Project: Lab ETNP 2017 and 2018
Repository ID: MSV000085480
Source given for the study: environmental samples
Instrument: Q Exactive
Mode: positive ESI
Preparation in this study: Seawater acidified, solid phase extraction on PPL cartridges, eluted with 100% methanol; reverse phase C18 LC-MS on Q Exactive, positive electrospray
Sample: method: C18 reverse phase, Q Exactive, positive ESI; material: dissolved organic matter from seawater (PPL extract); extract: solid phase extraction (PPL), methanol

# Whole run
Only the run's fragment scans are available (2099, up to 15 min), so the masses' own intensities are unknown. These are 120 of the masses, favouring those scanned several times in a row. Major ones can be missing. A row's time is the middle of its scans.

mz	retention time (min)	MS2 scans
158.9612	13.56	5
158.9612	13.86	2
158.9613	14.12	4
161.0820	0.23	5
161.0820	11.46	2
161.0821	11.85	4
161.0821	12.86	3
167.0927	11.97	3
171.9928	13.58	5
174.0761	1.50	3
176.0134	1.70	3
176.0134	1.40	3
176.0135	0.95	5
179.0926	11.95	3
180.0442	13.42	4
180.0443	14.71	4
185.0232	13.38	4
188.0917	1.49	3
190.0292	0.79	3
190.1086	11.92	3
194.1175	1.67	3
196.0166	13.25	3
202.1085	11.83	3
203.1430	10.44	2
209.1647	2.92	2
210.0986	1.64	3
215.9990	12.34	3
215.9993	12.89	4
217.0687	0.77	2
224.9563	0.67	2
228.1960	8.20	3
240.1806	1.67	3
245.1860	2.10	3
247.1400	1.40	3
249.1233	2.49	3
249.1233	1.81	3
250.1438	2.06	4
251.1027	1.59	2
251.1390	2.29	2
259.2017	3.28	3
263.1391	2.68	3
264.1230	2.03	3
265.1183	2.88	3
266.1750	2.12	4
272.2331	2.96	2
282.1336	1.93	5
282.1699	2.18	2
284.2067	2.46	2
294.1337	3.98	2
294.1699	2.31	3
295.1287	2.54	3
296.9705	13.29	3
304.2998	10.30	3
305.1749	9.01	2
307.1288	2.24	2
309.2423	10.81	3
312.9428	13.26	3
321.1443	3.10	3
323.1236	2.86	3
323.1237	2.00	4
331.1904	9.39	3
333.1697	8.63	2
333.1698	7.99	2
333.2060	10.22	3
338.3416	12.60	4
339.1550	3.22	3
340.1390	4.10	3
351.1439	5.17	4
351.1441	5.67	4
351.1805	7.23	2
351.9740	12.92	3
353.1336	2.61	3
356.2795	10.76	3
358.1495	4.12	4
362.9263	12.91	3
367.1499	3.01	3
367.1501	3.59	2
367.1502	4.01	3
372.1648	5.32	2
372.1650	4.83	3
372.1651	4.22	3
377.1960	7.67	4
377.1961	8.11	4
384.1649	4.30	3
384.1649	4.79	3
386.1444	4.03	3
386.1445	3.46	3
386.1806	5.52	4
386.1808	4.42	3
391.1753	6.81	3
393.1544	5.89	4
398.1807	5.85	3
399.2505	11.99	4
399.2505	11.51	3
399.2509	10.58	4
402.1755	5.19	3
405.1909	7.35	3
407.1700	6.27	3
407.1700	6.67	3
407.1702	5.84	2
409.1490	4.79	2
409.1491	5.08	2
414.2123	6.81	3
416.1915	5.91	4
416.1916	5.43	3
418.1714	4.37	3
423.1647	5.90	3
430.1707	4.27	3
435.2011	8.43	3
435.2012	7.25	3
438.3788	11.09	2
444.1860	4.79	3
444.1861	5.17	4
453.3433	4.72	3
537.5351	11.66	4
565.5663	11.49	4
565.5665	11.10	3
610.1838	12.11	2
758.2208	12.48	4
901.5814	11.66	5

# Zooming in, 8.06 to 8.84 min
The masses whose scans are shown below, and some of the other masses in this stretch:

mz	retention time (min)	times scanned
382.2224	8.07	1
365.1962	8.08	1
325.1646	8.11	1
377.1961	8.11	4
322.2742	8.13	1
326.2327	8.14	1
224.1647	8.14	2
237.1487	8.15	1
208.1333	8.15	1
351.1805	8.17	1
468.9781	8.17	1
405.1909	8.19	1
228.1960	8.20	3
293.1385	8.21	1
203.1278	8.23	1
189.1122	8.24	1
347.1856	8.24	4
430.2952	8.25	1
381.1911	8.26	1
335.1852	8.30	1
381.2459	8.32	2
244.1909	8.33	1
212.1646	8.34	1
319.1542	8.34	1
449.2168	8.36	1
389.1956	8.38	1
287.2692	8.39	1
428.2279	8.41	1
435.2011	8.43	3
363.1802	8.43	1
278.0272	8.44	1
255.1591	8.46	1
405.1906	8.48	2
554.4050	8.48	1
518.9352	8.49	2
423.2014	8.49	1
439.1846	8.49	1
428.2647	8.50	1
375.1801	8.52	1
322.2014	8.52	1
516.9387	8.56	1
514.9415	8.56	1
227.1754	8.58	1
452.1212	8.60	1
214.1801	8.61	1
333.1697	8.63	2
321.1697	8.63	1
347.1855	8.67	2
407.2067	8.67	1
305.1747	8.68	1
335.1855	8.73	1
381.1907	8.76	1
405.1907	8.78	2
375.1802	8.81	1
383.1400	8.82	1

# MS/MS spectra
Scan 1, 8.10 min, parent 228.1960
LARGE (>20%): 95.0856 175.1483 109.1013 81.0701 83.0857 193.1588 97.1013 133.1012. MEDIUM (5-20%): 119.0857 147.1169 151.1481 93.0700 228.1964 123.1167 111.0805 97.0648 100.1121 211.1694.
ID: Ion formula C13H26NO2+; adduct and structure open. (p = 1.00).
Fragment ions: 81.0701 = C6H9+ loss of C7H17NO2 | 83.0857 = C6H11+ loss of C7H15NO2 | 93.0700 = C7H9+ | 95.0856 = C7H11+ loss of C6H15NO2 | 97.0648 = C6H9O+ loss of C7H17NO | 97.1013 = C7H13+ loss of C6H13NO2 | 100.1121 = C6H14N+ loss of C7H12O2 | 109.1013 = C8H13+ loss of C5H13NO2 | 111.0805 = C7H11O+ loss of C6H15NO | 119.0857 = C9H11+ | 123.1167 = C9H15+ loss of C4H11NO2 | 133.1012 = C10H13+ | 147.1169 = C11H15+ | 151.1481 = C11H19+ loss of C2H7NO2 | 175.1483 = C13H19+ loss of 2 H2O + NH3 | 193.1588 = C13H21O+ loss of H2O + NH3 | 211.1694 = C13H23O2+ loss of NH3 | 228.1964 = precursor

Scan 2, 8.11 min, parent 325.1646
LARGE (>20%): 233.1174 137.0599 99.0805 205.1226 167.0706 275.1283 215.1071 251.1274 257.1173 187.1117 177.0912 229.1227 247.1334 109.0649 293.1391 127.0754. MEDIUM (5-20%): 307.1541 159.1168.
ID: Ion C17H25O6+, likely [M+H]+ of C17H24O6; structure open. (p = 0.86).
Fragment ions: 99.0805 = C6H11O+ | 109.0649 = C7H9O+ | 127.0754 = C7H11O2+ loss of C10H14O4 | 137.0599 = C8H9O2+ loss of C9H16O4 | 159.1168 = C12H15+ loss of C5H10O6 | 167.0706 = C9H11O3+ loss of C8H14O3 | 177.0912 = C11H13O2+ loss of C6H12O4 | 187.1117 = C13H15O+ loss of C4H10O5 | 205.1226 = C13H17O2+ loss of C4H8O4 | 215.1071 = C14H15O2+ | 229.1227 = C15H17O2+ | 233.1174 = C14H17O3+ loss of C3H8O3 | 247.1334 = C15H19O3+ loss of C2H6O3 | 251.1274 = C14H19O4+ loss of C3H6O2 | 257.1173 = C16H17O3+ | 275.1283 = C16H19O4+ | 293.1391 = C16H21O5+ loss of CH4O | 307.1541 = C17H23O5+ loss of H2O

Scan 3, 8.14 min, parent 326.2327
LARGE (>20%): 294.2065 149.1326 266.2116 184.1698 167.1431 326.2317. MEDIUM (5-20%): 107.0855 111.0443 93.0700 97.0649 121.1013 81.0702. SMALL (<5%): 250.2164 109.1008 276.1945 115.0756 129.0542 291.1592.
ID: Ion formula C18H32NO4+; adduct and structure open. (p = 1.00).
Fragment ions: 81.0702 = C6H9+ | 93.0700 = C7H9+ | 97.0649 = C6H9O+ | 107.0855 = C8H11+ | 109.1008 = C8H13+ | 111.0443 = C6H7O2+ | 115.0756 = C6H11O2+ | 121.1013 = C9H13+ | 129.0542 = C6H9O3+ loss of C12H23NO | 149.1326 = C11H17+ loss of C7H15NO4 | 167.1431 = C11H19O+ loss of C7H13NO3 | 184.1698 = C11H22NO+ loss of C7H10O3 | 250.2164 = C16H28NO+ loss of C2H4O3 | 266.2116 = C16H28NO2+ loss of C2H4O2 | 294.2065 = C17H28NO3+ loss of CH4O | 326.2317 = precursor

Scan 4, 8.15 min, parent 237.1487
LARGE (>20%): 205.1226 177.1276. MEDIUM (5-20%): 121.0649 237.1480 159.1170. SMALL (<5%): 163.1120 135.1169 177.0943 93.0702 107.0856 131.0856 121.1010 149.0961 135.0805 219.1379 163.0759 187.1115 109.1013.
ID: Ion formula C14H21O3+; adduct and structure open. (p = 1.00).
Fragment ions: 121.0649 = C8H9O+ loss of C6H12O2 | 159.1170 = C12H15+ loss of C2H6O3 | 163.1120 = C11H15O+ loss of C3H6O2 | 177.1276 = C12H17O+ loss of C2H4O2 | 205.1226 = C13H17O2+ loss of CH4O | 237.1480 = precursor

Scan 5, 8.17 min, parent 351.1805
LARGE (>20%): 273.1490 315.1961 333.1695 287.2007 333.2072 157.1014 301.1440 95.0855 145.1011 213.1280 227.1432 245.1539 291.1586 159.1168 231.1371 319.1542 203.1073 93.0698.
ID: Ion formula C19H27O6+; adduct and structure open. (p = 0.99).
Fragment ions: 93.0698 = C7H9+ | 95.0855 = C7H11+ | 145.1011 = C11H13+ | 157.1014 = C12H13+ loss of C7H14O6 | 159.1168 = C12H15+ loss of C7H12O6 | 203.1073 = C13H15O2+ loss of C6H12O4 | 213.1280 = C15H17O+ loss of C4H10O5 | 227.1432 = C16H19O+ loss of C3H8O5 | 231.1371 = C15H19O2+ loss of C4H8O4 | 245.1539 = C16H21O2+ loss of C3H6O4 | 273.1490 = C17H21O3+ loss of C2H6O3 | 291.1586 = C17H23O4+ loss of C2H4O2 | 301.1440 = C18H21O4+ | 319.1542 = C18H23O5+ loss of CH4O | 333.1695 = C19H25O5+ loss of H2O

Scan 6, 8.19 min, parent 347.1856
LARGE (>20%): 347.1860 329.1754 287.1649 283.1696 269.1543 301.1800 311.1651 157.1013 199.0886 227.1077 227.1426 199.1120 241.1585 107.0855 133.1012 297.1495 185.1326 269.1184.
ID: Ion formula C20H27O5+; adduct and structure open. (p = 1.00).
Fragment ions: 107.0855 = C8H11+ | 133.1012 = C10H13+ | 157.1013 = C12H13+ loss of C8H14O5 | 185.1326 = C14H17+ loss of C6H10O5 | 199.1120 = C14H15O+ loss of C6H12O4 | 227.1077 = C15H15O2+ loss of C5H12O3 | 227.1426 = C16H19O+ loss of C4H8O4 | 241.1585 = C17H21O+ loss of C3H6O4 | 269.1543 = C18H21O2+ loss of C2H6O3 | 283.1696 = C19H23O2+ loss of CH2O2 + H2O | 287.1649 = C18H23O3+ loss of C2H4O2 | 297.1495 = C19H21O3+ | 301.1800 = C19H25O3+ loss of CH2O2 | 311.1651 = C20H23O3+ loss of 2 H2O | 329.1754 = C20H25O4+ loss of H2O | 347.1860 = precursor

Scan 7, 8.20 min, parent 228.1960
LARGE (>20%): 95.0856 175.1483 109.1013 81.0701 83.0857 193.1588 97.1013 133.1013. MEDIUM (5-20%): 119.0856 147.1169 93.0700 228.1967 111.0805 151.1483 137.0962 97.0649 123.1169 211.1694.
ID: Ion formula C13H26NO2+; adduct and structure open. (p = 1.00). Class: Fatty Acyls.
Fragment ions: 81.0701 = C6H9+ loss of C7H17NO2 | 83.0857 = C6H11+ loss of C7H15NO2 | 93.0700 = C7H9+ | 95.0856 = C7H11+ loss of C6H15NO2 | 97.0649 = C6H9O+ loss of C7H17NO | 97.1013 = C7H13+ loss of C6H13NO2 | 109.1013 = C8H13+ loss of C5H13NO2 | 111.0805 = C7H11O+ loss of C6H15NO | 119.0856 = C9H11+ | 123.1169 = C9H15+ loss of C4H11NO2 | 133.1013 = C10H13+ | 147.1169 = C11H15+ | 151.1483 = C11H19+ loss of C2H7NO2 | 175.1483 = C13H19+ loss of 2 H2O + NH3 | 193.1588 = C13H21O+ loss of H2O + NH3 | 211.1694 = C13H23O2+ loss of NH3 | 228.1967 = precursor

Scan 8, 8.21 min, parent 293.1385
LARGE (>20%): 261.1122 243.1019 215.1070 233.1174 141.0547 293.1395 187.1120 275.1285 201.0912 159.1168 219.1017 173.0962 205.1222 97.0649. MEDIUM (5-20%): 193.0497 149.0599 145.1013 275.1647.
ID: Ion formula C16H21O5+; adduct and structure open. (p = 1.00).
Fragment ions: 97.0649 = C6H9O+ loss of C10H12O4 | 141.0547 = C7H9O3+ loss of C9H12O2 | 145.1013 = C11H13+ loss of C5H8O5 | 149.0599 = C9H9O2+ loss of C7H12O3 | 159.1168 = C12H15+ loss of C4H6O5 | 173.0962 = C12H13O+ loss of C4H8O4 | 187.1120 = C13H15O+ loss of C3H6O4 | 193.0497 = C10H9O4+ loss of C6H12O | 201.0912 = C13H13O2+ loss of C3H8O3 | 205.1222 = C13H17O2+ loss of C3H4O3 | 215.1070 = C14H15O2+ loss of C2H6O3 | 219.1017 = C13H15O3+ loss of C3H6O2 | 233.1174 = C14H17O3+ loss of C2H4O2 | 243.1019 = C15H15O3+ | 261.1122 = C15H17O4+ loss of CH4O | 275.1285 = C16H19O4+ loss of H2O | 293.1395 = precursor

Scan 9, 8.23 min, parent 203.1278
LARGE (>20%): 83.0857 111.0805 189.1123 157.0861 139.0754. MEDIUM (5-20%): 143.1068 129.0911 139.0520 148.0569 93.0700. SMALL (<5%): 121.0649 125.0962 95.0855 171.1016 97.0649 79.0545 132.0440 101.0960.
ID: Ion C10H19O4+, likely [M+H]+ of C10H18O4; structure open. (p = 0.99).
Candidates for C10H18O4 [M+H]+, with the chance of each: 8-ethoxy-8-oxooctanoic acid, CCOC(=O)CCCCCCC(=O)O, p=0.18 | Dimethyl suberate, COC(=O)CCCCCCC(=O)OC, p=0.13 | Sebacic acid, O=C(O)CCCCCCCCC(=O)O, p=0.09 | COC(=O)CCCCCCCC(=O)O, p=0.08 | other, p=0.52
Fragment ions: 83.0857 = C6H11+ loss of C4H8O4 | 93.0700 = C7H9+ | 111.0805 = C7H11O+ loss of C3H8O3 | 121.0649 = C8H9O+ | 129.0911 = C7H13O2+ loss of C3H6O2 | 139.0754 = C8H11O2+ | 143.1068 = C8H15O2+ loss of C2H4O2 | 157.0861 = C8H13O3+ loss of C2H6O | 189.1123 = C9H17O4+ loss of CH2

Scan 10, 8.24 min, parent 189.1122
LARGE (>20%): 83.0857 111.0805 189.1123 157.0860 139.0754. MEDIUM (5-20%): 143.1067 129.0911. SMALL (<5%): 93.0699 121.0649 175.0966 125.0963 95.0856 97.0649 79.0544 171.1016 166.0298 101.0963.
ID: Ion formula C9H17O4+; adduct and structure open. (p = 1.00).
Fragment ions: 83.0857 = C6H11+ loss of C3H6O4 | 93.0699 = C7H9+ | 111.0805 = C7H11O+ loss of C2H6O3 | 129.0911 = C7H13O2+ loss of C2H4O2 | 139.0754 = C8H11O2+ | 143.1067 = C8H15O2+ loss of CH2O2 | 157.0860 = C8H13O3+ loss of CH4O | 189.1123 = precursor

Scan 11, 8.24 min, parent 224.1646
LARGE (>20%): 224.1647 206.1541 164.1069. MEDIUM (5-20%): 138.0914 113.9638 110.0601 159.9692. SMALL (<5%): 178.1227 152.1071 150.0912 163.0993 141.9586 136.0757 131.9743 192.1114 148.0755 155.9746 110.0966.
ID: Ion C13H22NO2+, likely [M+H]+ of C13H21NO2; structure open. (p = 0.86).
Fragment ions: 110.0601 = C6H8NO+ loss of C7H14O | 138.0914 = C8H12NO+ loss of C5H10O | 150.0912 = C9H12NO+ loss of C4H10O | 152.1071 = C9H14NO+ loss of C4H8O | 164.1069 = C10H14NO+ loss of C3H8O | 178.1227 = C11H16NO+ loss of C2H6O | 206.1541 = C13H20NO+ loss of H2O | 224.1647 = precursor

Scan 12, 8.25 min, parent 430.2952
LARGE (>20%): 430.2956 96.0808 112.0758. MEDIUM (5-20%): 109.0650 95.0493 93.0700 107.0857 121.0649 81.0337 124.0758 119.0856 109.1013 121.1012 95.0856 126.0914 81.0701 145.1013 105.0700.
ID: Ion formula C26H40NO4+; adduct and structure open. (p = 1.00).
Fragment ions: 81.0337 = C5H5O+ | 81.0701 = C6H9+ | 93.0700 = C7H9+ | 95.0493 = C6H7O+ | 95.0856 = C7H11+ | 96.0808 = C6H10N+ | 105.0700 = C8H9+ | 107.0857 = C8H11+ | 109.0650 = C7H9O+ | 109.1013 = C8H13+ | 112.0758 = C6H10NO+ | 119.0856 = C9H11+ | 121.0649 = C8H9O+ | 121.1012 = C9H13+ | 124.0758 = C7H10NO+ | 126.0914 = C7H12NO+ | 145.1013 = C11H13+ | 430.2956 = precursor

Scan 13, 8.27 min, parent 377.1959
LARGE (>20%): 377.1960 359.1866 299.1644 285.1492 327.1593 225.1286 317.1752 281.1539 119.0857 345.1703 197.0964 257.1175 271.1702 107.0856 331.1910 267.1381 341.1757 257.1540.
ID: Ion C21H29O6+, likely [M+H]+ of C21H28O6; structure open. (p = 0.86).
Fragment ions: 107.0856 = C8H11+ | 119.0857 = C9H11+ | 197.0964 = C14H13O+ loss of C7H16O5 | 257.1175 = C16H17O3+ loss of C5H12O3 | 257.1540 = C17H21O2+ loss of C4H8O4 | 267.1381 = C18H19O2+ | 271.1702 = C18H23O2+ loss of C3H6O4 | 281.1539 = C19H21O2+ | 285.1492 = C18H21O3+ loss of C3H8O3 | 299.1644 = C19H23O3+ loss of C2H6O3 | 317.1752 = C19H25O4+ loss of C2H4O2 | 327.1593 = C20H23O4+ | 331.1910 = C20H27O4+ loss of CH2O2 | 341.1757 = C21H25O4+ loss of 2 H2O | 345.1703 = C20H25O5+ loss of CH4O | 359.1866 = C21H27O5+ loss of H2O | 377.1960 = precursor

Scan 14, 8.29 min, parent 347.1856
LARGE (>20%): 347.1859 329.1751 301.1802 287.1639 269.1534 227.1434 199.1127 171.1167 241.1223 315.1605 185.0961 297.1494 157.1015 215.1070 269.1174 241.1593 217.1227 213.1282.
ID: Ion formula C20H27O5+; adduct and structure open. (p = 1.00).
Fragment ions: 157.1015 = C12H13+ loss of C8H14O5 | 171.1167 = C13H15+ loss of C7H12O5 | 185.0961 = C13H13O+ loss of C7H14O4 | 199.1127 = C14H15O+ loss of C6H12O4 | 213.1282 = C15H17O+ loss of C5H10O4 | 215.1070 = C14H15O2+ loss of C6H12O3 | 217.1227 = C14H17O2+ loss of C6H10O3 | 227.1434 = C16H19O+ loss of C4H8O4 | 241.1223 = C16H17O2+ loss of C4H10O3 | 241.1593 = C17H21O+ loss of C3H6O4 | 269.1174 = C17H17O3+ | 269.1534 = C18H21O2+ loss of C2H6O3 | 287.1639 = C18H23O3+ loss of C2H4O2 | 297.1494 = C19H21O3+ | 301.1802 = C19H25O3+ loss of CH2O2 | 329.1751 = C20H25O4+ loss of H2O | 347.1859 = precursor

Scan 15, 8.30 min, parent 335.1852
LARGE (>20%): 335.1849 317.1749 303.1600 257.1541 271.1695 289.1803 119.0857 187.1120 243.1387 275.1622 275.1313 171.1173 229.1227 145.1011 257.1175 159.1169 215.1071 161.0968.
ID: Ion formula C19H27O5+; adduct and structure open. (p = 1.00).
Fragment ions: 119.0857 = C9H11+ | 145.1011 = C11H13+ loss of C8H14O5 | 159.1169 = C12H15+ loss of C7H12O5 | 161.0968 = C11H13O+ loss of C8H14O4 | 171.1173 = C13H15+ loss of C6H12O5 | 187.1120 = C13H15O+ loss of C6H12O4 | 215.1071 = C14H15O2+ loss of C5H12O3 | 229.1227 = C15H17O2+ loss of C4H10O3 | 243.1387 = C16H19O2+ loss of C3H8O3 | 257.1175 = C16H17O3+ | 257.1541 = C17H21O2+ loss of C2H6O3 | 271.1695 = C18H23O2+ loss of CH2O2 + H2O | 289.1803 = C18H25O3+ loss of CH2O2 | 303.1600 = C18H23O4+ loss of CH4O | 317.1749 = C19H25O4+ loss of H2O | 335.1849 = precursor

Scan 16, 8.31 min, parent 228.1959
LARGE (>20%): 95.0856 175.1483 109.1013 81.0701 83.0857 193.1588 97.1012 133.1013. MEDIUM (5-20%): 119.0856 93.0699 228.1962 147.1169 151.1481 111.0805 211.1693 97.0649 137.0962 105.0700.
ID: Ion formula C13H26NO2+; adduct and structure open. (p = 1.00). Class: Fatty Acyls.
Fragment ions: 81.0701 = C6H9+ loss of C7H17NO2 | 83.0857 = C6H11+ loss of C7H15NO2 | 93.0699 = C7H9+ | 95.0856 = C7H11+ loss of C6H15NO2 | 97.0649 = C6H9O+ loss of C7H17NO | 97.1012 = C7H13+ loss of C6H13NO2 | 105.0700 = C8H9+ | 109.1013 = C8H13+ loss of C5H13NO2 | 111.0805 = C7H11O+ loss of C6H15NO | 119.0856 = C9H11+ | 133.1013 = C10H13+ | 147.1169 = C11H15+ | 151.1481 = C11H19+ loss of C2H7NO2 | 175.1483 = C13H19+ loss of 2 H2O + NH3 | 193.1588 = C13H21O+ loss of H2O + NH3 | 211.1693 = C13H23O2+ loss of NH3 | 228.1962 = precursor

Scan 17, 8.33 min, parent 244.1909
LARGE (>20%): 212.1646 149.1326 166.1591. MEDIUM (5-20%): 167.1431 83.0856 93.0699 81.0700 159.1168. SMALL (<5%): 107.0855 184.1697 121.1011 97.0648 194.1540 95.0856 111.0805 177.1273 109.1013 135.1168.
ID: Ion C13H26NO3+, likely [M+H]+ of C13H25NO3; structure open. (p = 1.00). Class: Fatty Acyls.
Fragment ions: 81.0700 = C6H9+ loss of C7H17NO3 | 83.0856 = C6H11+ loss of C7H15NO3 | 93.0699 = C7H9+ | 95.0856 = C7H11+ loss of C6H15NO3 | 97.0648 = C6H9O+ loss of C7H17NO2 | 107.0855 = C8H11+ | 121.1011 = C9H13+ | 149.1326 = C11H17+ | 159.1168 = C12H15+ | 166.1591 = C11H20N+ loss of C2H6O3 | 167.1431 = C11H19O+ loss of C2H7NO2 | 184.1697 = C11H22NO+ loss of C2H4O2 | 194.1540 = C12H20NO+ | 212.1646 = C12H22NO2+ loss of CH4O

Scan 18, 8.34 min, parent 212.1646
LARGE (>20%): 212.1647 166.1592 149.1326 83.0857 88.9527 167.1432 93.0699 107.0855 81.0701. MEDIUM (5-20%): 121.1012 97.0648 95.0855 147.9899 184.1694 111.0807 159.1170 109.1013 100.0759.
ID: Ion formula C12H22NO2+; adduct and structure open. (p = 1.00).
Fragment ions: 81.0701 = C6H9+ loss of C6H13NO2 | 83.0857 = C6H11+ loss of C6H11NO2 | 93.0699 = C7H9+ loss of C5H13NO2 | 95.0855 = C7H11+ loss of C5H11NO2 | 97.0648 = C6H9O+ loss of C6H13NO | 100.0759 = C5H10NO+ loss of C7H12O | 107.0855 = C8H11+ loss of C4H11NO2 | 109.1013 = C8H13+ loss of C4H9NO2 | 111.0807 = C7H11O+ loss of C5H11NO | 121.1012 = C9H13+ loss of C3H9NO2 | 149.1326 = C11H17+ loss of CH5NO2 | 159.1170 = C12H15+ loss of 2 H2O + NH3 | 166.1592 = C11H20N+ loss of CH2O2 | 167.1432 = C11H19O+ loss of CH3NO | 184.1694 = C11H22NO+ loss of CO | 212.1647 = precursor

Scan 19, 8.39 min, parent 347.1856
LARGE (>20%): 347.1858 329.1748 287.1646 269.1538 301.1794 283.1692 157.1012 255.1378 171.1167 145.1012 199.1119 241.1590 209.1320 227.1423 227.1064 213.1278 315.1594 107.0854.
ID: Ion formula C20H27O5+; adduct and structure open. (p = 0.99).
Fragment ions: 107.0854 = C8H11+ | 145.1012 = C11H13+ | 157.1012 = C12H13+ loss of C8H14O5 | 171.1167 = C13H15+ loss of C7H12O5 | 199.1119 = C14H15O+ loss of C6H12O4 | 209.1320 = C16H17+ loss of C4H10O5 | 213.1278 = C15H17O+ loss of C5H10O4 | 227.1064 = C15H15O2+ loss of C5H12O3 | 227.1423 = C16H19O+ loss of C4H8O4 | 241.1590 = C17H21O+ loss of C3H6O4 | 255.1378 = C17H19O2+ loss of C3H8O3 | 269.1538 = C18H21O2+ loss of C2H6O3 | 283.1692 = C19H23O2+ loss of CH2O2 + H2O | 287.1646 = C18H23O3+ loss of C2H4O2 | 301.1794 = C19H25O3+ loss of CH2O2 | 315.1594 = C19H23O4+ loss of CH4O | 329.1748 = C20H25O4+ loss of H2O | 347.1858 = precursor

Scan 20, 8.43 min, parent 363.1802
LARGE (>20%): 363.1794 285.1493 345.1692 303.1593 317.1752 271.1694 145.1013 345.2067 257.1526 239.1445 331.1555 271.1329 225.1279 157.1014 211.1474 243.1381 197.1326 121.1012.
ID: Ion formula C20H27O6+; adduct and structure open. (p = 1.00).
Fragment ions: 121.1012 = C9H13+ | 145.1013 = C11H13+ | 157.1014 = C12H13+ | 197.1326 = C15H17+ loss of C5H10O6 | 211.1474 = C16H19+ loss of C4H8O6 | 225.1279 = C16H17O+ loss of C4H10O5 | 243.1381 = C16H19O2+ loss of C4H8O4 | 271.1329 = C17H19O3+ loss of C3H8O3 | 271.1694 = C18H23O2+ loss of C2H4O4 | 285.1493 = C18H21O3+ loss of C2H6O3 | 303.1593 = C18H23O4+ loss of C2H4O2 | 317.1752 = C19H25O4+ loss of CH2O2 | 345.1692 = C20H25O5+ loss of H2O | 363.1794 = precursor

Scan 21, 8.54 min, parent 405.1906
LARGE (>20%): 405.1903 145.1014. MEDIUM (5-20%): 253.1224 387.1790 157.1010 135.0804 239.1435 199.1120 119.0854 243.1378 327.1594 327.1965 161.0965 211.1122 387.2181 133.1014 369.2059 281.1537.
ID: Ion C22H29O7+, likely [M+H]+ of C22H28O7; structure open. (p = 0.71).
Fragment ions: 119.0854 = C9H11+ | 133.1014 = C10H13+ | 135.0804 = C9H11O+ | 145.1014 = C11H13+ | 157.1010 = C12H13+ | 161.0965 = C11H13O+ | 199.1120 = C14H15O+ | 211.1122 = C15H15O+ loss of C7H14O6 | 239.1435 = C17H19O+ loss of C5H10O6 | 243.1378 = C16H19O2+ loss of C6H10O5 | 253.1224 = C17H17O2+ loss of C5H12O5 | 281.1537 = C19H21O2+ loss of C3H8O5 | 327.1594 = C20H23O4+ loss of C2H6O3 | 327.1965 = C21H27O3+ loss of CH2O4 | 387.1790 = C22H27O6+ loss of H2O | 405.1903 = precursor

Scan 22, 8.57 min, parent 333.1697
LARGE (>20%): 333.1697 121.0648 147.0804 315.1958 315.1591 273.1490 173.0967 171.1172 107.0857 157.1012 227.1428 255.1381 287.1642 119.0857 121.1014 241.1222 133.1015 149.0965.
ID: Ion formula C19H25O5+; adduct and structure open. (p = 1.00).
Fragment ions: 107.0857 = C8H11+ | 119.0857 = C9H11+ | 121.0648 = C8H9O+ | 121.1014 = C9H13+ | 133.1015 = C10H13+ | 147.0804 = C10H11O+ loss of C9H14O4 | 149.0965 = C10H13O+ loss of C9H12O4 | 157.1012 = C12H13+ loss of C7H12O5 | 171.1172 = C13H15+ loss of C6H10O5 | 173.0967 = C12H13O+ loss of C7H12O4 | 227.1428 = C16H19O+ loss of C3H6O4 | 241.1222 = C16H17O2+ loss of C3H8O3 | 255.1381 = C17H19O2+ loss of C2H6O3 | 273.1490 = C17H21O3+ loss of C2H4O2 | 287.1642 = C18H23O3+ loss of CH2O2 | 315.1591 = C19H23O4+ loss of H2O | 333.1697 = precursor

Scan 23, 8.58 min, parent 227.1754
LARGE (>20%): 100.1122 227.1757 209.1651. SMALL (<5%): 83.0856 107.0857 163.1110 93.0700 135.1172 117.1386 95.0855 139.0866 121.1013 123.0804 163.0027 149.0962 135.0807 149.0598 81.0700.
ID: Ion formula C12H23N2O2+; adduct and structure open. (p = 1.00).
Fragment ions: 83.0856 = C6H11+ loss of C6H12N2O2 | 100.1122 = C6H14N+ loss of C6H9NO2 | 209.1651 = C12H21N2O+ loss of H2O | 227.1757 = precursor

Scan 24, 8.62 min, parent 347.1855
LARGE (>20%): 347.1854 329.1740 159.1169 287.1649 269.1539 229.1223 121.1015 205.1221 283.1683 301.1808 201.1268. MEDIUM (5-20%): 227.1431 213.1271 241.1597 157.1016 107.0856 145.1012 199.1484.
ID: Ion formula C20H27O5+; adduct and structure open. (p = 1.00).
Fragment ions: 107.0856 = C8H11+ | 121.1015 = C9H13+ | 145.1012 = C11H13+ | 157.1016 = C12H13+ loss of C8H14O5 | 159.1169 = C12H15+ loss of C8H12O5 | 199.1484 = C15H19+ loss of C5H8O5 | 201.1268 = C14H17O+ loss of C6H10O4 | 205.1221 = C13H17O2+ loss of C7H10O3 | 213.1271 = C15H17O+ loss of C5H10O4 | 227.1431 = C16H19O+ loss of C4H8O4 | 229.1223 = C15H17O2+ loss of C5H10O3 | 241.1597 = C17H21O+ loss of C3H6O4 | 269.1539 = C18H21O2+ loss of C2H6O3 | 287.1649 = C18H23O3+ loss of C2H4O2 | 301.1808 = C19H25O3+ loss of CH2O2 | 329.1740 = C20H25O4+ loss of H2O | 347.1854 = precursor

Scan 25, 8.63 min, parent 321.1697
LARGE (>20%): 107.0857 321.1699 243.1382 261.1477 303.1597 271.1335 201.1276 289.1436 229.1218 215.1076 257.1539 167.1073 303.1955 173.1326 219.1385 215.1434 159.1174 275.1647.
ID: Ion C18H25O5+, likely [M+H]+ of C18H24O5; structure open. (p = 0.85).
Fragment ions: 107.0857 = C8H11+ | 159.1174 = C12H15+ loss of C6H10O5 | 167.1073 = C10H15O2+ loss of C8H10O3 | 173.1326 = C13H17+ loss of C5H8O5 | 201.1276 = C14H17O+ loss of C4H8O4 | 215.1076 = C14H15O2+ loss of C4H10O3 | 215.1434 = C15H19O+ loss of C3H6O4 | 219.1385 = C14H19O2+ loss of C4H6O3 | 229.1218 = C15H17O2+ loss of C3H8O3 | 243.1382 = C16H19O2+ loss of C2H6O3 | 257.1539 = C17H21O2+ loss of CH2O2 + H2O | 261.1477 = C16H21O3+ loss of C2H4O2 | 271.1335 = C17H19O3+ | 275.1647 = C17H23O3+ loss of CH2O2 | 289.1436 = C17H21O4+ loss of CH4O | 303.1597 = C18H23O4+ loss of H2O | 321.1699 = precursor

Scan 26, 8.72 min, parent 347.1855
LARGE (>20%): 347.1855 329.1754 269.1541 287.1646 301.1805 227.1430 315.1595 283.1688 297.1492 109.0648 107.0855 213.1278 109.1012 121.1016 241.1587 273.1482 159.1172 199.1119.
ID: Ion formula C20H27O5+; adduct and structure open. (p = 1.00).
Fragment ions: 107.0855 = C8H11+ | 109.0648 = C7H9O+ | 109.1012 = C8H13+ | 121.1016 = C9H13+ | 159.1172 = C12H15+ loss of C8H12O5 | 199.1119 = C14H15O+ loss of C6H12O4 | 213.1278 = C15H17O+ loss of C5H10O4 | 227.1430 = C16H19O+ loss of C4H8O4 | 241.1587 = C17H21O+ loss of C3H6O4 | 269.1541 = C18H21O2+ loss of C2H6O3 | 273.1482 = C17H21O3+ loss of C3H6O2 | 283.1688 = C19H23O2+ loss of CH2O2 + H2O | 287.1646 = C18H23O3+ loss of C2H4O2 | 297.1492 = C19H21O3+ | 301.1805 = C19H25O3+ loss of CH2O2 | 315.1595 = C19H23O4+ loss of CH4O | 329.1754 = C20H25O4+ loss of H2O | 347.1855 = precursor

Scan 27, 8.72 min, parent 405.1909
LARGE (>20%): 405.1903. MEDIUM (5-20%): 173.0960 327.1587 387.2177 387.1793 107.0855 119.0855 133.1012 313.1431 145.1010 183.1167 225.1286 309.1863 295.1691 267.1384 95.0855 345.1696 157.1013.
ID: Ion formula C22H29O7+; adduct and structure open. (p = 1.00).
Candidates for C22H28O7 [M+H]+, with the chance of each: COC(=O)C1CC(OC)C(=O)C2C1(C)CCC1C(=O)OC(c3ccoc3)CC12C, p=0.15 | other, p=0.85
Fragment ions: 95.0855 = C7H11+ | 107.0855 = C8H11+ | 119.0855 = C9H11+ | 133.1012 = C10H13+ | 145.1010 = C11H13+ | 157.1013 = C12H13+ | 173.0960 = C12H13O+ | 183.1167 = C14H15+ | 267.1384 = C18H19O2+ loss of C4H10O5 | 295.1691 = C20H23O2+ loss of C2H6O5 | 313.1431 = C19H21O4+ loss of C3H8O3 | 327.1587 = C20H23O4+ loss of C2H6O3 | 345.1696 = C20H25O5+ loss of C2H4O2 | 387.1793 = C22H27O6+ loss of H2O | 405.1903 = precursor

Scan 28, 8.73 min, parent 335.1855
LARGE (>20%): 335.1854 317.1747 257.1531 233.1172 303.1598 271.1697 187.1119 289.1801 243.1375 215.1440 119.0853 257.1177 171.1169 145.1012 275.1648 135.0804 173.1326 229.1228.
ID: Ion formula C19H27O5+; adduct and structure open. (p = 1.00).
Fragment ions: 119.0853 = C9H11+ | 135.0804 = C9H11O+ | 145.1012 = C11H13+ loss of C8H14O5 | 171.1169 = C13H15+ loss of C6H12O5 | 173.1326 = C13H17+ loss of C6H10O5 | 187.1119 = C13H15O+ loss of C6H12O4 | 215.1440 = C15H19O+ loss of C4H8O4 | 229.1228 = C15H17O2+ loss of C4H10O3 | 233.1172 = C14H17O3+ loss of C5H10O2 | 243.1375 = C16H19O2+ loss of C3H8O3 | 257.1177 = C16H17O3+ | 257.1531 = C17H21O2+ loss of C2H6O3 | 271.1697 = C18H23O2+ loss of CH2O2 + H2O | 275.1648 = C17H23O3+ loss of C2H4O2 | 289.1801 = C18H25O3+ loss of CH2O2 | 303.1598 = C18H23O4+ loss of CH4O | 317.1747 = C19H25O4+ loss of H2O | 335.1854 = precursor

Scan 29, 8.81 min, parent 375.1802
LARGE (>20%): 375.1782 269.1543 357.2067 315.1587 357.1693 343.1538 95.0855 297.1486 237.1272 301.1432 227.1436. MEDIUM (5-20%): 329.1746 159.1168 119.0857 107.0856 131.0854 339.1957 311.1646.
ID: Ion formula C21H27O6+; adduct and structure open. (p = 1.00).
Fragment ions: 95.0855 = C7H11+ | 107.0856 = C8H11+ | 119.0857 = C9H11+ | 131.0854 = C10H11+ | 159.1168 = C12H15+ | 227.1436 = C16H19O+ loss of C5H8O5 | 237.1272 = C17H17O+ loss of C4H10O5 | 269.1543 = C18H21O2+ loss of C3H6O4 | 297.1486 = C19H21O3+ loss of C2H6O3 | 301.1432 = C18H21O4+ loss of C3H6O2 | 311.1646 = C20H23O3+ loss of CH2O2 + H2O | 315.1587 = C19H23O4+ loss of C2H4O2 | 329.1746 = C20H25O4+ loss of CH2O2 | 343.1538 = C20H23O5+ loss of CH4O | 357.1693 = C21H25O5+ loss of H2O | 375.1782 = precursor

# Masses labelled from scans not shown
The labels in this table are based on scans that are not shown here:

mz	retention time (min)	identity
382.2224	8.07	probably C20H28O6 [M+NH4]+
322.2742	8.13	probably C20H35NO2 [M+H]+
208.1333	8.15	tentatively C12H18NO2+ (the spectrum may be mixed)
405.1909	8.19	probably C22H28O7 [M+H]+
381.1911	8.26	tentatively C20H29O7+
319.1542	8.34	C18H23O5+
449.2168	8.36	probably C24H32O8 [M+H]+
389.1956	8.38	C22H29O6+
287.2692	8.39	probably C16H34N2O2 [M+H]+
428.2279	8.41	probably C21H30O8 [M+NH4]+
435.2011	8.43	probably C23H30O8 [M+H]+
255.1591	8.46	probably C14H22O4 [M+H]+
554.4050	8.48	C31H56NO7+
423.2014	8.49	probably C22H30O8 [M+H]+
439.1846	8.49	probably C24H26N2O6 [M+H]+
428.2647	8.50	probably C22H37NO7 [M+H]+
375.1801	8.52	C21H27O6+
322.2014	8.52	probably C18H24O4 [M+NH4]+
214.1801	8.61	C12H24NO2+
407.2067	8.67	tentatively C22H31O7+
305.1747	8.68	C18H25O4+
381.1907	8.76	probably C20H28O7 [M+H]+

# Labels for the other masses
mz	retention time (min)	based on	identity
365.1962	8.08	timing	probably [M+H]+ of the molecule that gives 382.2224 (C20H28O6)
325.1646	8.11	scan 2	probably C17H24O6 [M+H]+
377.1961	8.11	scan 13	probably C21H28O6 [M+H]+
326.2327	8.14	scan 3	C18H32NO4+
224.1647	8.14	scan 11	probably C13H21NO2 [M+H]+
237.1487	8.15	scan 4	C14H21O3+
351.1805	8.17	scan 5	C19H27O6+
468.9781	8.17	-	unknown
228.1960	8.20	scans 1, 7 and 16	C13H26NO2+
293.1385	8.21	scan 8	C16H21O5+
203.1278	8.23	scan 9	probably C10H18O4 [M+H]+
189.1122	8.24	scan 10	C9H17O4+
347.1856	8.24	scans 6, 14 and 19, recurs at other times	C20H27O5+ (perhaps background, or a peak's tail)
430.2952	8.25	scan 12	C26H40NO4+
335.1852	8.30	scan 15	C19H27O5+
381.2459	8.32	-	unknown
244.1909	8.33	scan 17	probably C13H25NO3 [M+H]+
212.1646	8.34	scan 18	C12H22NO2+
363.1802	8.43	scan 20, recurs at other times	C20H27O6+ (perhaps background, or a peak's tail)
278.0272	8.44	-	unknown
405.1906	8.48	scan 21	probably C22H28O7 [M+H]+
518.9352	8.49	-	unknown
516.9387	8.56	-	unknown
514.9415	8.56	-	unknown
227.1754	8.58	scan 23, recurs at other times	C12H23N2O2+ (perhaps background, or a peak's tail)
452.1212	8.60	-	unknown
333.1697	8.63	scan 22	C19H25O5+
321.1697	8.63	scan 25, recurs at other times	probably C18H24O5 [M+H]+ (perhaps background, or a peak's tail)
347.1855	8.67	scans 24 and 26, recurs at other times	C20H27O5+ (perhaps background, or a peak's tail)
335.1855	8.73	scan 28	C19H27O5+
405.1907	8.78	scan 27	C22H29O7+
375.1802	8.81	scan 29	C21H27O6+
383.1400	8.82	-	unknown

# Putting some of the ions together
- At 8.07 min, 2 masses probably come from one molecule, C20H28O6: 382.2224 [M+NH4]+ and 365.1962 [M+H]+.